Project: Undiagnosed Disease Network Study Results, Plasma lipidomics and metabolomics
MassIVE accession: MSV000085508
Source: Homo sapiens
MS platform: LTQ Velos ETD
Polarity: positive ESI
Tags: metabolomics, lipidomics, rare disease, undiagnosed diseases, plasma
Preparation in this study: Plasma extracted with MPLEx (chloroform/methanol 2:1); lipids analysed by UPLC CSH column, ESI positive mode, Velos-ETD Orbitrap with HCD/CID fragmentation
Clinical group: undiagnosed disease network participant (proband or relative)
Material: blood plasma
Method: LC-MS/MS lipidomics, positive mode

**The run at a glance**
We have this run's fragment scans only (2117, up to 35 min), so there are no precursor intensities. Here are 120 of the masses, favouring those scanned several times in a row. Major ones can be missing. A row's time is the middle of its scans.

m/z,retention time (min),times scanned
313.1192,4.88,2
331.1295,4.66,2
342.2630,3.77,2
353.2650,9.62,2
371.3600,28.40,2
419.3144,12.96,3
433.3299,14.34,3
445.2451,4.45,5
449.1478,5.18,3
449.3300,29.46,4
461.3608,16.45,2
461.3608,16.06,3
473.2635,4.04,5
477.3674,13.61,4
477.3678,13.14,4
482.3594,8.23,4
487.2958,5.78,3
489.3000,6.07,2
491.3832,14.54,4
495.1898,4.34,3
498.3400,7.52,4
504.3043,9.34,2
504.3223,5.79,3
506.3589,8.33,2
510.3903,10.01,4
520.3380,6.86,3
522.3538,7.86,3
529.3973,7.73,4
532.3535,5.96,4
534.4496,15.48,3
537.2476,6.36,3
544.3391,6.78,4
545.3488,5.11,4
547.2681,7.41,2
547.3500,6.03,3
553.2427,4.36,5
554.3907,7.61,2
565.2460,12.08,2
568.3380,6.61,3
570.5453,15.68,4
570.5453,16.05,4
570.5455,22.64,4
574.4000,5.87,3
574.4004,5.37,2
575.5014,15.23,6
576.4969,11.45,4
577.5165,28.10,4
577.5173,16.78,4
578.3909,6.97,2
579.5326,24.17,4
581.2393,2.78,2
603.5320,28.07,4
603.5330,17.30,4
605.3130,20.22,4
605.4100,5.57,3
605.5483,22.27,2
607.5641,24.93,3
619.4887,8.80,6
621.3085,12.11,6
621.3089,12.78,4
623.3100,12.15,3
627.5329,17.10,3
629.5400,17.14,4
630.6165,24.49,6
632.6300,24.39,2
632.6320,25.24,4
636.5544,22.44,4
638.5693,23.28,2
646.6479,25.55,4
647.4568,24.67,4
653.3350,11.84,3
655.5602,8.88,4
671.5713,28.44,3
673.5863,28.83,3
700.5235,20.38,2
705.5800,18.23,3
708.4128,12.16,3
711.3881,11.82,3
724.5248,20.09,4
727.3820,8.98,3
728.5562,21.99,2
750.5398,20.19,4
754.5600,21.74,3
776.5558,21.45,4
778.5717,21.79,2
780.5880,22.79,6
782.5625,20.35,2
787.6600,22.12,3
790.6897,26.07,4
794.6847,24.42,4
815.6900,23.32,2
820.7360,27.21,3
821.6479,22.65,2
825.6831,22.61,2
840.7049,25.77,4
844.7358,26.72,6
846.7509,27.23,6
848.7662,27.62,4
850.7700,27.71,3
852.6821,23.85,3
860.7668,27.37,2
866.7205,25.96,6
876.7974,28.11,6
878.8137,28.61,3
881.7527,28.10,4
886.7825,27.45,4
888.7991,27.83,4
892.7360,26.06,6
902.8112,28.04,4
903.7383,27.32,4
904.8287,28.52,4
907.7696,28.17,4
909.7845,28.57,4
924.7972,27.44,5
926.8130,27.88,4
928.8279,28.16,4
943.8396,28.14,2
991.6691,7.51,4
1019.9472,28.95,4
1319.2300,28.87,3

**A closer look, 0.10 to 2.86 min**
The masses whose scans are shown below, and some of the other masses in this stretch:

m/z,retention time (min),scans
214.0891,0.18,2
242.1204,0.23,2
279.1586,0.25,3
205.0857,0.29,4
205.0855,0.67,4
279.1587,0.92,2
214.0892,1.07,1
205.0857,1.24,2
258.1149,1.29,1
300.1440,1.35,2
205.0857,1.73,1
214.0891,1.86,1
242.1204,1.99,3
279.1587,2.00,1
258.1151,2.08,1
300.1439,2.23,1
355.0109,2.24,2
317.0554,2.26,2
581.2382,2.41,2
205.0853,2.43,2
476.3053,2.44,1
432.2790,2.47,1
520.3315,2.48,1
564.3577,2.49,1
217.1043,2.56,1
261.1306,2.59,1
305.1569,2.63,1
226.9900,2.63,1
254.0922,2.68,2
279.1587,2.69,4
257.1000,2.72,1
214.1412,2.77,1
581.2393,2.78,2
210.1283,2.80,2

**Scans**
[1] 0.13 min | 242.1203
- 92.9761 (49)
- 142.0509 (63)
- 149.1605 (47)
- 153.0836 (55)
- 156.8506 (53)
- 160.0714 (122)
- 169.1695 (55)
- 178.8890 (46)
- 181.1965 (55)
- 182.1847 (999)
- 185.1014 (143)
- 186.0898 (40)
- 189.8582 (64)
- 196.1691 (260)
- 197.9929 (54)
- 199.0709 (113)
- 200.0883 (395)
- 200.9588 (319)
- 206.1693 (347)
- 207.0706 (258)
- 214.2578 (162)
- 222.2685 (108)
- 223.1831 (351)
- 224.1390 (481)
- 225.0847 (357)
Tentative composition C12H20NO2S+. A better scan would help confirm this. Some main peaks are unassigned, so the spectrum may be mixed.

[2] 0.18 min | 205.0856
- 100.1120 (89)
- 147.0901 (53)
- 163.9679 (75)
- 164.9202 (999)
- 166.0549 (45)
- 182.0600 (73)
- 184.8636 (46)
Likely inorganic or metal-containing ion. A better scan would help confirm this. Confidence 0.78.

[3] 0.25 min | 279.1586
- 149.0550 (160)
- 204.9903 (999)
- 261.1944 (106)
Composition C16H23O4+; not identified further. A better scan would help confirm this. Some main peaks are unassigned, so the spectrum may be mixed.

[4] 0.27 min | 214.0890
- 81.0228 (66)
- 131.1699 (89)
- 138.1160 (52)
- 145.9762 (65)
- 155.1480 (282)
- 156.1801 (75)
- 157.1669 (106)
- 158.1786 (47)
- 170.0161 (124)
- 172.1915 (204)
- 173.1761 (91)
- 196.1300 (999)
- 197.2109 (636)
Tentative composition C10H16NO2S+. A better scan would help confirm this. Some main peaks are unassigned, so the spectrum may be mixed.

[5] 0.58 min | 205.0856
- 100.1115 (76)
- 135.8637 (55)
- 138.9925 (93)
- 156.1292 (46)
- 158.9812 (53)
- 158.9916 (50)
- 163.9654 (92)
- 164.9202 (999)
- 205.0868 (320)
Likely inorganic or metal-containing ion. A better scan would help confirm this. Confidence 0.78.

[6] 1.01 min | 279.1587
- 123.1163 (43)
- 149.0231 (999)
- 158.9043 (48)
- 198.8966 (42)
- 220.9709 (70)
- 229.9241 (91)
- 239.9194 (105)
Ion C16H23O4+, likely [M+H]+ of C16H22O4; structure open. A better scan would help confirm this. Confidence 0.89.
Annotated peaks: 123.1163 C9H15+ loss of C7H8O4; 149.0231 C8H5O3+ loss of C8H18O
Possible structures for C16H22O4 [M+H]+ (probability): Dibutyl phthalate, CCCCOC(=O)c1ccccc1C(=O)OCCCC: 0.29; Diisobutyl phthalate, CC(C)COC(=O)c1ccccc1C(=O)OCC(C)C: 0.09; MEHP, CCCCC(CC)COC(=O)c1ccccc1C(=O)O: 0.06; Octyl hydrogen phthalate, CCCCCCCCOC(=O)c1ccccc1C(=O)O: 0.04; not listed: 0.52

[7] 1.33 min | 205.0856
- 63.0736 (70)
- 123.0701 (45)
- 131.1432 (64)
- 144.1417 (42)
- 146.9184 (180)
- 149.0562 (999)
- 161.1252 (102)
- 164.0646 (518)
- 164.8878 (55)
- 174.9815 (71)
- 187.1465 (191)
Tentative composition C12H13O3+. A better scan would help confirm this. Some main peaks are unassigned, so the spectrum may be mixed.

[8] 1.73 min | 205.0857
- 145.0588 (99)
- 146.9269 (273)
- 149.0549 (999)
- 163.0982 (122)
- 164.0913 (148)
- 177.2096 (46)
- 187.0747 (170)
Mass differences fit H2O to 187.0747. No confident formula. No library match.

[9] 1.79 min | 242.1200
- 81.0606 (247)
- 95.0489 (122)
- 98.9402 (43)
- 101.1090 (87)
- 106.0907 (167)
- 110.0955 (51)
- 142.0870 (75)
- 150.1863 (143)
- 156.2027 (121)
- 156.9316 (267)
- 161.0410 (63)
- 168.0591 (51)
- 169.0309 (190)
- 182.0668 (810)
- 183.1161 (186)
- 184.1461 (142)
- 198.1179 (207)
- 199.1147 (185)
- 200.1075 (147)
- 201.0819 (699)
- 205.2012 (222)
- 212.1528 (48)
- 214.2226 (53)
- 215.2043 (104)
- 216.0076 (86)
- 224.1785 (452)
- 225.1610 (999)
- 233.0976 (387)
Tentative composition C12H20NO2S+. A better scan would help confirm this. Some main peaks are unassigned, so the spectrum may be mixed.

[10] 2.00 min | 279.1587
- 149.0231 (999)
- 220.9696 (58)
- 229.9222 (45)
Ion C16H23O4+, likely [M+H]+ of C16H22O4; structure open. Confidence 0.90. Likely class: Benzene and substituted derivatives.
Annotated peaks: 149.0231 C8H5O3+ loss of C8H18O

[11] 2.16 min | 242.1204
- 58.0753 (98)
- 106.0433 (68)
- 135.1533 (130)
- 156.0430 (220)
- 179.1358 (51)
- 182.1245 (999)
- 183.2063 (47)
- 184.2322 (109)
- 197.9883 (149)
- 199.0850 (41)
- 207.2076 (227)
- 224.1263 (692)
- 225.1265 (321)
Tentative composition C12H20NO2S+. A better scan would help confirm this. Some main peaks are unassigned, so the spectrum may be mixed.

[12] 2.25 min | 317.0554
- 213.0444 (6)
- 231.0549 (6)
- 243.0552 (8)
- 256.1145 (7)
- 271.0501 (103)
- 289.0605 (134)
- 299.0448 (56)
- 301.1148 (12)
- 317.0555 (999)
Mass differences fit H2O to 299.0448, CO to 289.0605, CH2O2 to 271.0501. Candidate ion formulas, none certain: C13H14N2NaO4S+, score 0.53. Top candidate: [M+Na]+ of C13H14N2O4S. Assuming C13H14N2NaO4S+: assigned product ions: 299.0448 C13H12N2NaO3S+, 289.0605 C12H14N2NaO3S+, 271.0501 C12H12N2NaO2S+, 243.0552 C11H12N2NaOS+, 231.0549 C10H12N2NaOS+, 213.0444 C10H10N2NaS+. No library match.

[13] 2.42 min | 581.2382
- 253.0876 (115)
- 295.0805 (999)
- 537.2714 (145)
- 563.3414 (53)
Tentative composition C33H33N4O6+. A better scan would help confirm this.

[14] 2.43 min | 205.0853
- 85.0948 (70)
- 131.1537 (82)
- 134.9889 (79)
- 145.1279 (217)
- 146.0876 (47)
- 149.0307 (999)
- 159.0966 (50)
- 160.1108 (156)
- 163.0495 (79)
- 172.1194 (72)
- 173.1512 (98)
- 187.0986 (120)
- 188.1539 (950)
Tentative composition C12H13O3+. Possibly formed in the source. Some main peaks are unassigned, so the spectrum may be mixed.

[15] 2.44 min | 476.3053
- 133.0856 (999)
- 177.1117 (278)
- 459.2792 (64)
Likely decaethylene glycol, OCCOCCOCCOCCOCCOCCOCCOCCOCCOCCO (C20H42O11, [M+NH4]+). Confidence 0.87.
Annotated peaks: 133.0856 C6H13O3+ (piece *CCOCCOCCO); 177.1117 C8H17O4+ (piece *CCOCCOCCOCCO); 459.2792 C20H43O11+ loss of NH3
Possible structures for C20H42O11 [M+NH4]+ (probability): decaethylene glycol, OCCOCCOCCOCCOCCOCCOCCOCCOCCOCCO: 0.87; not listed: 0.13

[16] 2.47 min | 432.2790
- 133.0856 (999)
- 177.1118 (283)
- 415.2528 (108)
Best structure, with high confidence: Nonaethylene glycol, OCCOCCOCCOCCOCCOCCOCCOCCOCCO (C18H38O10, [M+NH4]+). Confidence 0.92.
Annotated peaks: 133.0856 C6H13O3+ (piece *CCOCCOCCO); 177.1118 C8H17O4+ (piece *CCOCCOCCOCCO); 415.2528 C18H39O10+ loss of NH3
Possible structures for C18H38O10 [M+NH4]+ (probability): Nonaethylene glycol, OCCOCCOCCOCCOCCOCCOCCOCCOCCO: 0.92; not listed: 0.08

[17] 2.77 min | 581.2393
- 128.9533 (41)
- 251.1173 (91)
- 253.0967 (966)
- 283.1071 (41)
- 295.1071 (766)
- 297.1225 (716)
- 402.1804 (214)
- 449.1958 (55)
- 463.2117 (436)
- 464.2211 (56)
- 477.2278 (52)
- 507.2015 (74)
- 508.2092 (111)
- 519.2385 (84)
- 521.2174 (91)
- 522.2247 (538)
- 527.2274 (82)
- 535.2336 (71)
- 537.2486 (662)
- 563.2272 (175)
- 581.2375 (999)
Ion C33H33N4O6+, likely [M+H]+ of C33H32N4O6; structure open. Confidence 0.75. Likely class: Tetrapyrroles and derivatives.
Annotated peaks: 251.1173 C16H15N2O+; 253.0967 C15H13N2O2+; 283.1071 C16H15N2O3+; 295.1071 C17H15N2O3+; 297.1225 C17H17N2O3+; 402.1804 C24H24N3O3+ loss of C9H9NO3; 449.1958 C28H25N4O2+ loss of C5H8O4; 464.2211 C31H30NO3+ loss of C2H3N3O3; 507.2015 C30H27N4O4+ loss of C3H6O2; 519.2385 C32H31N4O3+ loss of CH2O3; 521.2174 C31H29N4O4+ loss of C2H4O2; 527.2274 C30H31N4O5+ loss of C3H2O; 535.2336 C32H31N4O4+ loss of CH2O2; 537.2486 C32H33N4O4+ loss of CO2; 563.2272 C33H31N4O5+ loss of H2O; 581.2375 C33H33N4O6+ precursor

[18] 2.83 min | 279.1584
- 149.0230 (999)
Ion C16H23O4+, likely [M+H]+ of C16H22O4; structure open. Confidence 0.91. Likely class: Benzene and substituted derivatives.
Annotated peaks: 149.0230 C8H5O3+ loss of C8H18O

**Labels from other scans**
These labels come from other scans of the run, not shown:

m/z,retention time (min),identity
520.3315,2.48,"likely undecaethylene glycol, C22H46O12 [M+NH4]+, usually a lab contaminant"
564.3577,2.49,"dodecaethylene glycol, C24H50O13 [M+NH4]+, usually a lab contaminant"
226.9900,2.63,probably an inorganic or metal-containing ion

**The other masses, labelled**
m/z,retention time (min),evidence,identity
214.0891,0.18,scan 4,tentatively C10H16NO2S+ (the spectrum may be mixed)
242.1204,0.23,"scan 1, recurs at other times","tentatively C12H20NO2S+ (the spectrum may be mixed) (perhaps background, or a peak's tail)"
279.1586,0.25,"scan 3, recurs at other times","probably C16H23O4+ (the spectrum may be mixed) (perhaps background, or a peak's tail)"
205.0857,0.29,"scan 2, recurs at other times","probably an inorganic or metal-containing ion (perhaps background, or a peak's tail)"
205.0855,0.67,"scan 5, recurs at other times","probably an inorganic or metal-containing ion (perhaps background, or a peak's tail)"
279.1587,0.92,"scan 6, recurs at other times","probably C16H22O4 [M+H]+ (perhaps background, or a peak's tail)"
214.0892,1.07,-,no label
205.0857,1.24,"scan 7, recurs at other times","tentatively C12H13O3+ (the spectrum may be mixed) (perhaps background, or a peak's tail)"
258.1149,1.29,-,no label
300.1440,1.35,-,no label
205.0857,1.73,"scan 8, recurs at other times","no label (perhaps background, or a peak's tail)"
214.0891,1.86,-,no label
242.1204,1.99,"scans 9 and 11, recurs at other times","tentatively C12H20NO2S+ (the spectrum may be mixed) (perhaps background, or a peak's tail)"
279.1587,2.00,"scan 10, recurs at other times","probably C16H22O4 [M+H]+ (perhaps background, or a peak's tail)"
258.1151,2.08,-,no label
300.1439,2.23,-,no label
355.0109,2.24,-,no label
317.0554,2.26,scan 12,no label
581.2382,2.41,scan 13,tentatively C33H33N4O6+
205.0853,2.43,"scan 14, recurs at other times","tentatively C12H13O3+ (the spectrum may be mixed) (perhaps background, or a peak's tail)"
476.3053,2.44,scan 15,"likely decaethylene glycol, C20H42O11 [M+NH4]+, usually a lab contaminant"
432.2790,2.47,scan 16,"Nonaethylene glycol, C18H38O10 [M+NH4]+, usually a lab contaminant"
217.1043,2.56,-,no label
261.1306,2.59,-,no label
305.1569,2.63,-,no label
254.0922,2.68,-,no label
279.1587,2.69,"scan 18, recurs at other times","probably C16H22O4 [M+H]+ (perhaps background, or a peak's tail)"
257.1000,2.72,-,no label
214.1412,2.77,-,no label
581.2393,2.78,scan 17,probably C33H32N4O6 [M+H]+
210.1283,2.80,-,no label